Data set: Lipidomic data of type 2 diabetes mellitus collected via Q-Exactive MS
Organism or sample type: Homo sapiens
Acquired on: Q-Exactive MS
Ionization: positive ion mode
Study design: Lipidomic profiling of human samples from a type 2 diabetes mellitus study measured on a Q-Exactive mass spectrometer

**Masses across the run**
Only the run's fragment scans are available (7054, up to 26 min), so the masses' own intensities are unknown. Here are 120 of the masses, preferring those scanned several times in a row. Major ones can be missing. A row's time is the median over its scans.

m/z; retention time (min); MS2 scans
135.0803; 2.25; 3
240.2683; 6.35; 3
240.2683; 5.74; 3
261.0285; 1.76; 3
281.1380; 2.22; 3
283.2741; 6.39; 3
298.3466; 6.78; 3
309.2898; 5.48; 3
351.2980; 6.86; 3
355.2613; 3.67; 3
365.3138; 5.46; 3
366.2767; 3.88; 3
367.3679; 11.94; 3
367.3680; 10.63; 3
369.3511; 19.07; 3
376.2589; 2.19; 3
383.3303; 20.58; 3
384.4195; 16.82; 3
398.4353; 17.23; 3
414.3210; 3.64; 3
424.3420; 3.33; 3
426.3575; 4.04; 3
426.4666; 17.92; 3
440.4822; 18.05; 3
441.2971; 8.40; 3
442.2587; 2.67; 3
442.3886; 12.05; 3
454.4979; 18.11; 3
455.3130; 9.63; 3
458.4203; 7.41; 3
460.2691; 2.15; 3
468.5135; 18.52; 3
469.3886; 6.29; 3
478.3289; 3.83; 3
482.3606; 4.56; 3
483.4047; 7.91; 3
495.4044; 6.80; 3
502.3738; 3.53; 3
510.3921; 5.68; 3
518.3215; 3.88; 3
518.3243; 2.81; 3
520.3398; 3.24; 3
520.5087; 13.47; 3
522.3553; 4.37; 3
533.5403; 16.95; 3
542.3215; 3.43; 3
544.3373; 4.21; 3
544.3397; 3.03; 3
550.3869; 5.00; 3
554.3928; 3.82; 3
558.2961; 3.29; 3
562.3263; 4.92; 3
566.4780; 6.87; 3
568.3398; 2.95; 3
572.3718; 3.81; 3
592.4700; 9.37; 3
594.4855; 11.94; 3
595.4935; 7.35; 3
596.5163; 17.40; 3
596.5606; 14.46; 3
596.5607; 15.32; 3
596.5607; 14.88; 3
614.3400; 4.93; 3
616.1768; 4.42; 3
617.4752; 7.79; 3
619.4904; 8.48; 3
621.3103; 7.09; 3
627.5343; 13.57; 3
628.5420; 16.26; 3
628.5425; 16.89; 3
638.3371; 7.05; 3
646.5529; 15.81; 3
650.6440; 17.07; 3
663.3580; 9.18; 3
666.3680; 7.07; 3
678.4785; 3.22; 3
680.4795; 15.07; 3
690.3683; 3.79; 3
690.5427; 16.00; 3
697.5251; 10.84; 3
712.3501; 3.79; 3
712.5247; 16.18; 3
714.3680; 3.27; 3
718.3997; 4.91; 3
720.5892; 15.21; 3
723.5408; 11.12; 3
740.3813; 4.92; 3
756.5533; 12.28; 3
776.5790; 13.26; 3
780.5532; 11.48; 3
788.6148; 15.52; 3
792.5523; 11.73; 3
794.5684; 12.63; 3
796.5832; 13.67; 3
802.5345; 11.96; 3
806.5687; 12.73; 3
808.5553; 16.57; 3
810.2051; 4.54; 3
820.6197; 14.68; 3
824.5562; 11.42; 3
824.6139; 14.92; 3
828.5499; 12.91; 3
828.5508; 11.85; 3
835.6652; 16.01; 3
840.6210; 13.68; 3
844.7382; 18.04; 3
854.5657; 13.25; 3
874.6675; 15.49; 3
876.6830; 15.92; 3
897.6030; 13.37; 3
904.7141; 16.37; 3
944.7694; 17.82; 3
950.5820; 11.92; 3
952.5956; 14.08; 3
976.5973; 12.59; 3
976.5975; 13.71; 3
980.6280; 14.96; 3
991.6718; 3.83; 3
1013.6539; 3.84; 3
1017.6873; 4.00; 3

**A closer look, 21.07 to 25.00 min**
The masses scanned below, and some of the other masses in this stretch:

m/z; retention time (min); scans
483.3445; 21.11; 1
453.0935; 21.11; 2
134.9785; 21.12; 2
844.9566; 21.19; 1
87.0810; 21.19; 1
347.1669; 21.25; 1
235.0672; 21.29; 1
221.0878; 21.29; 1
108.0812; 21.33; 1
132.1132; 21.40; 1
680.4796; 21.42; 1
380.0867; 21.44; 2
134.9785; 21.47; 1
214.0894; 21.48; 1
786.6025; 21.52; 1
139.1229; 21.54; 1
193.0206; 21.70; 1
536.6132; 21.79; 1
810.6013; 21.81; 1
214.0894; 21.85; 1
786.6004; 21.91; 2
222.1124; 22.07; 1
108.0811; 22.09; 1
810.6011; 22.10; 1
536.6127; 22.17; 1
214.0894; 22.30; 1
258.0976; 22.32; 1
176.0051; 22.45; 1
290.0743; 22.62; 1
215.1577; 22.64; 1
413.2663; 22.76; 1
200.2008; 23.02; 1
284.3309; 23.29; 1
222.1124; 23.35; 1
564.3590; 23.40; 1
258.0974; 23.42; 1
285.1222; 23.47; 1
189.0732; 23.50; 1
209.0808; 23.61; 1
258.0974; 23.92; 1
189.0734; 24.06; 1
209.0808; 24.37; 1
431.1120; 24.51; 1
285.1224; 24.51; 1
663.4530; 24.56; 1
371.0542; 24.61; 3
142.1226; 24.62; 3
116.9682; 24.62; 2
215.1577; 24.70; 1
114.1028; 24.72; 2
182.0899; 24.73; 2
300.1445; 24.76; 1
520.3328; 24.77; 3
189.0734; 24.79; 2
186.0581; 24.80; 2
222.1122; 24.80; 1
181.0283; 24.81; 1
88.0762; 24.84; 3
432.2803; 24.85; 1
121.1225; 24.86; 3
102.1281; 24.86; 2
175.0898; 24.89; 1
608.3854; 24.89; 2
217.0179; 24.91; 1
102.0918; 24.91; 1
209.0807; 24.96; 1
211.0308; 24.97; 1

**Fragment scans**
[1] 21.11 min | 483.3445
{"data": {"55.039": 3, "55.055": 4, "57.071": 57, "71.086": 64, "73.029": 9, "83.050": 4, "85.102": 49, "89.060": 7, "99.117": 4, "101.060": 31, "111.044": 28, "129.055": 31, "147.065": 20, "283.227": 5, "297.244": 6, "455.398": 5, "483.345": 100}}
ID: C29H48NaO4+; most likely C29H48O4 as [M+Na]+. No structure assigned. Likely class: Benzene and substituted derivatives. This ion alone may not settle the call.
Peak assignments:
  55.055 C4H7+
  57.071 C4H9+
  71.086 C5H11+
  73.029 C3H5O2+
  83.050 C5H7O+
  85.102 C6H13+
  99.117 C7H15+
  101.060 C5H9O2+
  111.044 C6H7O2+
  129.055 C6H9O3+
  147.065 C6H11O4+
  283.227 C17H31O3+
  483.345 C29H48NaO4+ (precursor)

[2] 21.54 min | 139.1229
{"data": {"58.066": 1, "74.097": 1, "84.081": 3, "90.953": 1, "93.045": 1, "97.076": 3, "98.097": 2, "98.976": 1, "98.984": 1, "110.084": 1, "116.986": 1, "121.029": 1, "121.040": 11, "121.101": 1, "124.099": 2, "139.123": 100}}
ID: Ion formula probably C8H15N2+. This spectrum alone may not be enough to confirm it.

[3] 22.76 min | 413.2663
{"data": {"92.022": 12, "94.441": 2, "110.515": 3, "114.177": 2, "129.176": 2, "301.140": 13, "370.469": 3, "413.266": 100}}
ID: The ion is C24H38NaO4+. This scan alone may not settle the call.

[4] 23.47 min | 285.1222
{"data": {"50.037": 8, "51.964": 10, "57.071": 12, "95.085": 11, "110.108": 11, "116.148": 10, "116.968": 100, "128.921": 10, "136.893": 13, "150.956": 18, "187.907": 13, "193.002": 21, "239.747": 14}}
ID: Fragments with one fitting formula: 95.085 C7H11+, 57.071 C4H9+.

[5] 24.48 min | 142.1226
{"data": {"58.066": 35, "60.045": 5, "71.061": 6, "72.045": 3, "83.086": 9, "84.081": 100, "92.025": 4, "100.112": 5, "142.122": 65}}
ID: C8H16NO+; most likely C8H15NO as [M+H]+. No structure assigned.
Peak assignments:
  58.066 C3H8N+ (loss of C5H8O)
  60.045 C2H6NO+ (loss of C6H10)
  83.086 C6H11+ (loss of C2H5NO)
  84.081 C5H10N+ (loss of C3H6O)
  100.112 C6H14N+ (loss of C2H2O)
  142.122 C8H16NO+ (precursor)

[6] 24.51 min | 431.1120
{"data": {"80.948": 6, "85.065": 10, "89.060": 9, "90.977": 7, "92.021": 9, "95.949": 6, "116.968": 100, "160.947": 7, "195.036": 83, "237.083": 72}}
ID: Fragments with one fitting formula: 89.060 C4H9O2+, 85.065 C5H9O+.

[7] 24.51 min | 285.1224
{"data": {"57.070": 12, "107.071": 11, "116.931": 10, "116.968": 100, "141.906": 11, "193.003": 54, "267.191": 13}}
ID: Fragments with one fitting formula: 107.071 C4H11O3+, 57.070 C4H9+.

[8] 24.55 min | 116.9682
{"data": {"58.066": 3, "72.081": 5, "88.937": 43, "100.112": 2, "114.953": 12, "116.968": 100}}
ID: Reads as inorganic or metal-containing ion.

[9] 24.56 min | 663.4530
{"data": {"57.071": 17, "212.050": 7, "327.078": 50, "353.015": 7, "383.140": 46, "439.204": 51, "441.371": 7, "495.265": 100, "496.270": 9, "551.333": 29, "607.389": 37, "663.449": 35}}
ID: Ion formula probably C42H64O4P+. This scan alone may not settle the call.

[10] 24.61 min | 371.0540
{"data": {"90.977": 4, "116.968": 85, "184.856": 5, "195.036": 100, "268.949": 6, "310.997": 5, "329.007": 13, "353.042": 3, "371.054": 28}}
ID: Reads as metal adduct ion.

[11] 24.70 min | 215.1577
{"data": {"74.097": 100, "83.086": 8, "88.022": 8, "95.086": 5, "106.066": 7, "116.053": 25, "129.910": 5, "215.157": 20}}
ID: [M+H]+ of C11H22N2S; best candidate, uncertain: 3-cyclohexyl-1,1-diethylthiourea, CCN(CC)C(=S)NC1CCCCC1. Likely class: Thioureas.
Peak assignments:
  74.097 C4H12N+
  83.086 C6H11+
  88.022 C3H6NS+
  95.086 C7H11+
  106.066 C7H8N+
  116.053 C5H10NS+ (loss of C6H13N)
  215.157 C11H23N2S+ (precursor)
Chance of each structure for C11H22N2S [M+H]+:
  3-cyclohexyl-1,1-diethylthiourea, CCN(CC)C(=S)NC1CCCCC1, p=0.58
  other, p=0.42

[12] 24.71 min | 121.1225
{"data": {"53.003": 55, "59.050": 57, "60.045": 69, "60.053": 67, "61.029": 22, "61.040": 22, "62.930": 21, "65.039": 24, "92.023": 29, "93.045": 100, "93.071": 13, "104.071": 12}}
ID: No confident match or formula.

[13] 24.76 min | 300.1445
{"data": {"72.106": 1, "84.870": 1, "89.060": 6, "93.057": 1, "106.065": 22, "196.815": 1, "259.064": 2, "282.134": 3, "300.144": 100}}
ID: Precursor loses H2O to 282.134. Formula candidates: C14H22NO6+ 0.88. Top candidate: [M+H]+ of C14H21NO6. Under C14H22NO6+: fragment formulas: 282.134 C14H20NO5+, 106.065 C7H8N+, 89.060 C4H9O2+.

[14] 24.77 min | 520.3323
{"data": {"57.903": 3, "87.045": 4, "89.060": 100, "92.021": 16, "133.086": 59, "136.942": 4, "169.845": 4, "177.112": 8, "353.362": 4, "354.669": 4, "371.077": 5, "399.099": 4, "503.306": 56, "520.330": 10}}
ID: [M+NH4]+ of C22H46O12; best candidate, uncertain: undecaethylene glycol, OCCOCCOCCOCCOCCOCCOCCOCCOCCOCCOCCO.
Peak assignments:
  87.045 C4H7O2+
  89.060 C4H9O2+
  133.086 C6H13O3+
  177.112 C8H17O4+
  503.306 C22H47O12+ (loss of NH3)
  520.330 C22H50NO12+ (precursor)
Chance of each structure for C22H46O12 [M+NH4]+:
  undecaethylene glycol, OCCOCCOCCOCCOCCOCCOCCOCCOCCOCCOCCO, p=0.61
  other, p=0.39

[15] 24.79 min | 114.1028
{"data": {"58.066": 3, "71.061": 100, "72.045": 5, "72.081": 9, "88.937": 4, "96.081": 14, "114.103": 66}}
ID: C5H12N3+; most likely C5H11N3 as [M+H]+. No structure assigned.
Peak assignments:
  71.061 C3H7N2+ (loss of C2H5N)
  72.081 C4H10N+ (loss of CH2N2)
  114.103 C5H12N3+ (precursor)

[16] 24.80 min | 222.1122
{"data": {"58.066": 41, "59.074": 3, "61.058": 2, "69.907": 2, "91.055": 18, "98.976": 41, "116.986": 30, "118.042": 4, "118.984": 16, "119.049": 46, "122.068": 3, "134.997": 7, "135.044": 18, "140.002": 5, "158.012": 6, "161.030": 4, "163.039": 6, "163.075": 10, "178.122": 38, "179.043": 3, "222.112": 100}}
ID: Ion formula probably C12H16NO3+.
Peak assignments:
  58.066 C3H8N+
  91.055 C7H7+
  119.049 C8H7O+
  135.044 C8H7O2+ (loss of C4H9NO)
  163.039 C9H7O3+ (loss of C3H9N)
  163.075 C10H11O2+ (loss of C2H5NO)
  178.122 C11H16NO+ (loss of CO2)
  222.112 C12H16NO3+ (precursor)

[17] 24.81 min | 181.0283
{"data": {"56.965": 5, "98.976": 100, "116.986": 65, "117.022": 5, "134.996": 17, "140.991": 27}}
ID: Probably not a sample metabolite as such: calcium adduct ion, CaC6H9N2O2+.

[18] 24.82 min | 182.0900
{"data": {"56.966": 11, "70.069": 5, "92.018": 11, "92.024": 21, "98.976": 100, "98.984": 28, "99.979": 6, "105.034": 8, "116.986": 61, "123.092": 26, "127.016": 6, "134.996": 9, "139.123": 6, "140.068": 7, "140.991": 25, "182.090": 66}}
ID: Ion formula probably C6H13N3NaO2+. This ion alone may not settle the call. Much of the strong signal is not assigned to this ion.

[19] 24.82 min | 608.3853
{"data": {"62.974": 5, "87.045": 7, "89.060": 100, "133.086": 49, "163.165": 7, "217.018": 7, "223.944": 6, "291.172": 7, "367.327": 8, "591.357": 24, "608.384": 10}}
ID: [M+NH4]+ of C26H54O14; best candidate, uncertain: HO-PEG13-OH, OCCOCCOCCOCCOCCOCCOCCOCCOCCOCCOCCOCCOCCO. Likely class: Organooxygen compounds.
Peak assignments:
  87.045 C4H7O2+
  89.060 C4H9O2+
  133.086 C6H13O3+
  608.384 C26H58NO14+ (precursor)
Chance of each structure for C26H54O14 [M+NH4]+:
  HO-PEG13-OH, OCCOCCOCCOCCOCCOCCOCCOCCOCCOCCOCCOCCOCCO, p=0.68
  other, p=0.32

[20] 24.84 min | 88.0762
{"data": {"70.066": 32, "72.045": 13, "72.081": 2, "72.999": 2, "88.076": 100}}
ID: C4H10NO+; most likely C4H9NO as [M+H]+. No structure assigned.
Peak assignments:
  70.066 C4H8N+ (loss of H2O)
  72.045 C3H6NO+ (loss of CH4)
  88.076 C4H10NO+ (precursor)

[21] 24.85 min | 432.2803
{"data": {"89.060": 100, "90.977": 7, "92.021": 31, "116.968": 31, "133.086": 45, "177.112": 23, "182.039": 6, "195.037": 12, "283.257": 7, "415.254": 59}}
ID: [M+NH4]+ of C18H38O10; best candidate, uncertain: Nonaethylene glycol, OCCOCCOCCOCCOCCOCCOCCOCCOCCO.
Peak assignments:
  89.060 C4H9O2+
  133.086 C6H13O3+
  177.112 C8H17O4+
  415.254 C18H39O10+ (loss of NH3)
Chance of each structure for C18H38O10 [M+NH4]+:
  Nonaethylene glycol, OCCOCCOCCOCCOCCOCCOCCOCCOCCO, p=0.55
  other, p=0.45

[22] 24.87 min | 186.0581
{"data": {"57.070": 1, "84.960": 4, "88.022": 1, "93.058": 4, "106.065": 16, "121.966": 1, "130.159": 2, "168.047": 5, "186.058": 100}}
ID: Ion formula probably C8H12NO2S+.
Peak assignments:
  88.022 C3H6NS+ (loss of C5H6O2)
  93.058 C6H7N+•
  106.065 C7H8N+ (loss of CH4O2S)
  168.047 C8H10NOS+ (loss of H2O)
  186.058 C8H12NO2S+ (precursor)

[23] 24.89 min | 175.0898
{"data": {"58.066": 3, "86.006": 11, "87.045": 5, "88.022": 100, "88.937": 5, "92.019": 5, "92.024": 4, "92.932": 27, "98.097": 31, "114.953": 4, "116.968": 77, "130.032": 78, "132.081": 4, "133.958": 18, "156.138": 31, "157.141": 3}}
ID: C7H15N2OS+; most likely C7H14N2OS as [M+H]+. No structure assigned.
Peak assignments:
  86.006 C3H4NS+ (loss of C4H11NO)
  88.022 C3H6NS+ (loss of C4H9NO)
  98.097 C6H12N+ (loss of CH3NOS)
  130.032 C5H8NOS+ (loss of C2H7N)
Chance of each structure for C7H14N2OS [M+H]+:
  N,N-dimethylmorpholine-4-carbothioamide, CN(C)C(=S)N1CCOCC1, p=0.39
  other, p=0.61

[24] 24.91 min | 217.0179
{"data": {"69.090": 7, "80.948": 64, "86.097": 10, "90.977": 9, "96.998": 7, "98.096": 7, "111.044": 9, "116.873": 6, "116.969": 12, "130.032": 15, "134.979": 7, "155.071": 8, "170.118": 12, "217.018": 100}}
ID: Fragments with one fitting formula: 111.044 C6H7O2+.

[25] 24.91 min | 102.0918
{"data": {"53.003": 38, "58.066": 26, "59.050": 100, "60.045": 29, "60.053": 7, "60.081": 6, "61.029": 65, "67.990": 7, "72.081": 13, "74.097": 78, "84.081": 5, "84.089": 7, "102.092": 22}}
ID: Ion formula probably C5H12NO+.
Peak assignments:
  58.066 C3H8N+ (loss of C2H4O)
  59.050 C3H7O+ (loss of C2H5N)
  60.045 C2H6NO+ (loss of C3H6)
  60.081 C3H10N+ (loss of C2H2O)
  72.081 C4H10N+ (loss of CH2O)
  74.097 C4H12N+ (loss of CO)
  84.081 C5H10N+ (loss of H2O)
  102.092 C5H12NO+ (precursor)

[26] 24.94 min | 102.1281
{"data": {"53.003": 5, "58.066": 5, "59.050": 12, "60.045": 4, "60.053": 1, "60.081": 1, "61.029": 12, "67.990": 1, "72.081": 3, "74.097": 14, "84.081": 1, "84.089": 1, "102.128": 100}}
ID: Ion formula probably C6H16N+.

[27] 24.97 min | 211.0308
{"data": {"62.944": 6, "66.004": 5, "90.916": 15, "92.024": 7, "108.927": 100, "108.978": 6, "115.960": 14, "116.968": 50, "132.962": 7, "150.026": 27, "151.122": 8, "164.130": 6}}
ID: Reads as inorganic or metal-containing ion.

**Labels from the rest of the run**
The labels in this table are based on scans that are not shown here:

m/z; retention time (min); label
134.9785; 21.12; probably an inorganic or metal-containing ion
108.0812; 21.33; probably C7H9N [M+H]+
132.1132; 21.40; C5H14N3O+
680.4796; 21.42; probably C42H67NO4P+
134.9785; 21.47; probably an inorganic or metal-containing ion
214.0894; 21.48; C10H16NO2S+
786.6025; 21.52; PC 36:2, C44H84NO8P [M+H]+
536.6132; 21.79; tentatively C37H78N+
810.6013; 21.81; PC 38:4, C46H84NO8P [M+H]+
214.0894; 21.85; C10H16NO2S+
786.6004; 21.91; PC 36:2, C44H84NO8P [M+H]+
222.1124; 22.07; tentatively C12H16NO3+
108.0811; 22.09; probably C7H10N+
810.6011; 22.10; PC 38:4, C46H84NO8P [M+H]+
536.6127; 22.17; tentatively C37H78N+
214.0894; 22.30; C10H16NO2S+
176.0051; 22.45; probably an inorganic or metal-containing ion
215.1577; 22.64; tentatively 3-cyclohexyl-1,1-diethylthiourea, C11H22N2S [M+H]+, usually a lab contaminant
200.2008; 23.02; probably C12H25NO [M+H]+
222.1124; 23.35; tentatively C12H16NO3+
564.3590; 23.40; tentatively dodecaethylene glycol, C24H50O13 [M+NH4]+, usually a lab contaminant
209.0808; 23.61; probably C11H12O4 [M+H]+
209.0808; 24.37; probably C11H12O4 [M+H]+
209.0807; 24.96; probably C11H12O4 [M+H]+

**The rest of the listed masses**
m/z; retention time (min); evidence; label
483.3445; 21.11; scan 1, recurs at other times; probably C29H48O4 [M+Na]+ (perhaps background, or a peak's tail)
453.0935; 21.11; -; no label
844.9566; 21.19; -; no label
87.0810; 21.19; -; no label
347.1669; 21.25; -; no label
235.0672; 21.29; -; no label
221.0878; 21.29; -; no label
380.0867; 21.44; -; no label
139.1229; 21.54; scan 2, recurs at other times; tentatively C8H15N2+ (perhaps background, or a peak's tail)
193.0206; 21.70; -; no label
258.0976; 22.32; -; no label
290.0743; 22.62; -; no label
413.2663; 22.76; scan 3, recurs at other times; probably C24H38NaO4+ (perhaps background, or a peak's tail)
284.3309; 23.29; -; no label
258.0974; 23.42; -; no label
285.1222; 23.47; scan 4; no label
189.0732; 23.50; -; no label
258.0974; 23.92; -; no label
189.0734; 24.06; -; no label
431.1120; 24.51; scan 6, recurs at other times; no label (perhaps background, or a peak's tail)
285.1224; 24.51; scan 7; no label
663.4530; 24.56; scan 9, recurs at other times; tentatively C42H64O4P+ (perhaps background, or a peak's tail)
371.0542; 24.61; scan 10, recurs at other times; probably a metal adduct ion (perhaps background, or a peak's tail)
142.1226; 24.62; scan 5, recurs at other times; probably C8H15NO [M+H]+ (perhaps background, or a peak's tail)
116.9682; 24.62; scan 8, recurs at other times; probably an inorganic or metal-containing ion (perhaps background, or a peak's tail)
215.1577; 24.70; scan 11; tentatively 3-cyclohexyl-1,1-diethylthiourea, C11H22N2S [M+H]+, usually a lab contaminant
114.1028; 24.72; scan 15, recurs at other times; probably C5H11N3 [M+H]+ (perhaps background, or a peak's tail)
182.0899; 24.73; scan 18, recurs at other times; tentatively C6H13N3NaO2+ (the spectrum may be mixed) (perhaps background, or a peak's tail)
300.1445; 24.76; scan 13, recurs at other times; no label (perhaps background, or a peak's tail)
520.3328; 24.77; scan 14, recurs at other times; tentatively undecaethylene glycol, C22H46O12 [M+NH4]+, usually a lab contaminant (perhaps background, or a peak's tail)
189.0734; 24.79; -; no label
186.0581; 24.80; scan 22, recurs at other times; tentatively C8H12NO2S+ (perhaps background, or a peak's tail)
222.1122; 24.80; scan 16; tentatively C12H16NO3+
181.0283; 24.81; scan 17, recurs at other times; probably a calcium adduct ion (perhaps background, or a peak's tail)
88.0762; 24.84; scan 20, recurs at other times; probably C4H9NO [M+H]+ (perhaps background, or a peak's tail)
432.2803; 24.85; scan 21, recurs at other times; tentatively Nonaethylene glycol, C18H38O10 [M+NH4]+, usually a lab contaminant (perhaps background, or a peak's tail)
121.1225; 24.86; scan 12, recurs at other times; no label (perhaps background, or a peak's tail)
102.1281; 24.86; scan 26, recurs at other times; tentatively C6H16N+ (perhaps background, or a peak's tail)
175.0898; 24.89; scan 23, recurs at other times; probably C7H14N2OS [M+H]+ (perhaps background, or a peak's tail)
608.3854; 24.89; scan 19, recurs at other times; tentatively HO-PEG13-OH, C26H54O14 [M+NH4]+, usually a lab contaminant (perhaps background, or a peak's tail)
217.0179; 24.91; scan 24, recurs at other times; no label (perhaps background, or a peak's tail)
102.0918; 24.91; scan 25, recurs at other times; tentatively C5H12NO+ (perhaps background, or a peak's tail)
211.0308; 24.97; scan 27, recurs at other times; probably an inorganic or metal-containing ion (perhaps background, or a peak's tail)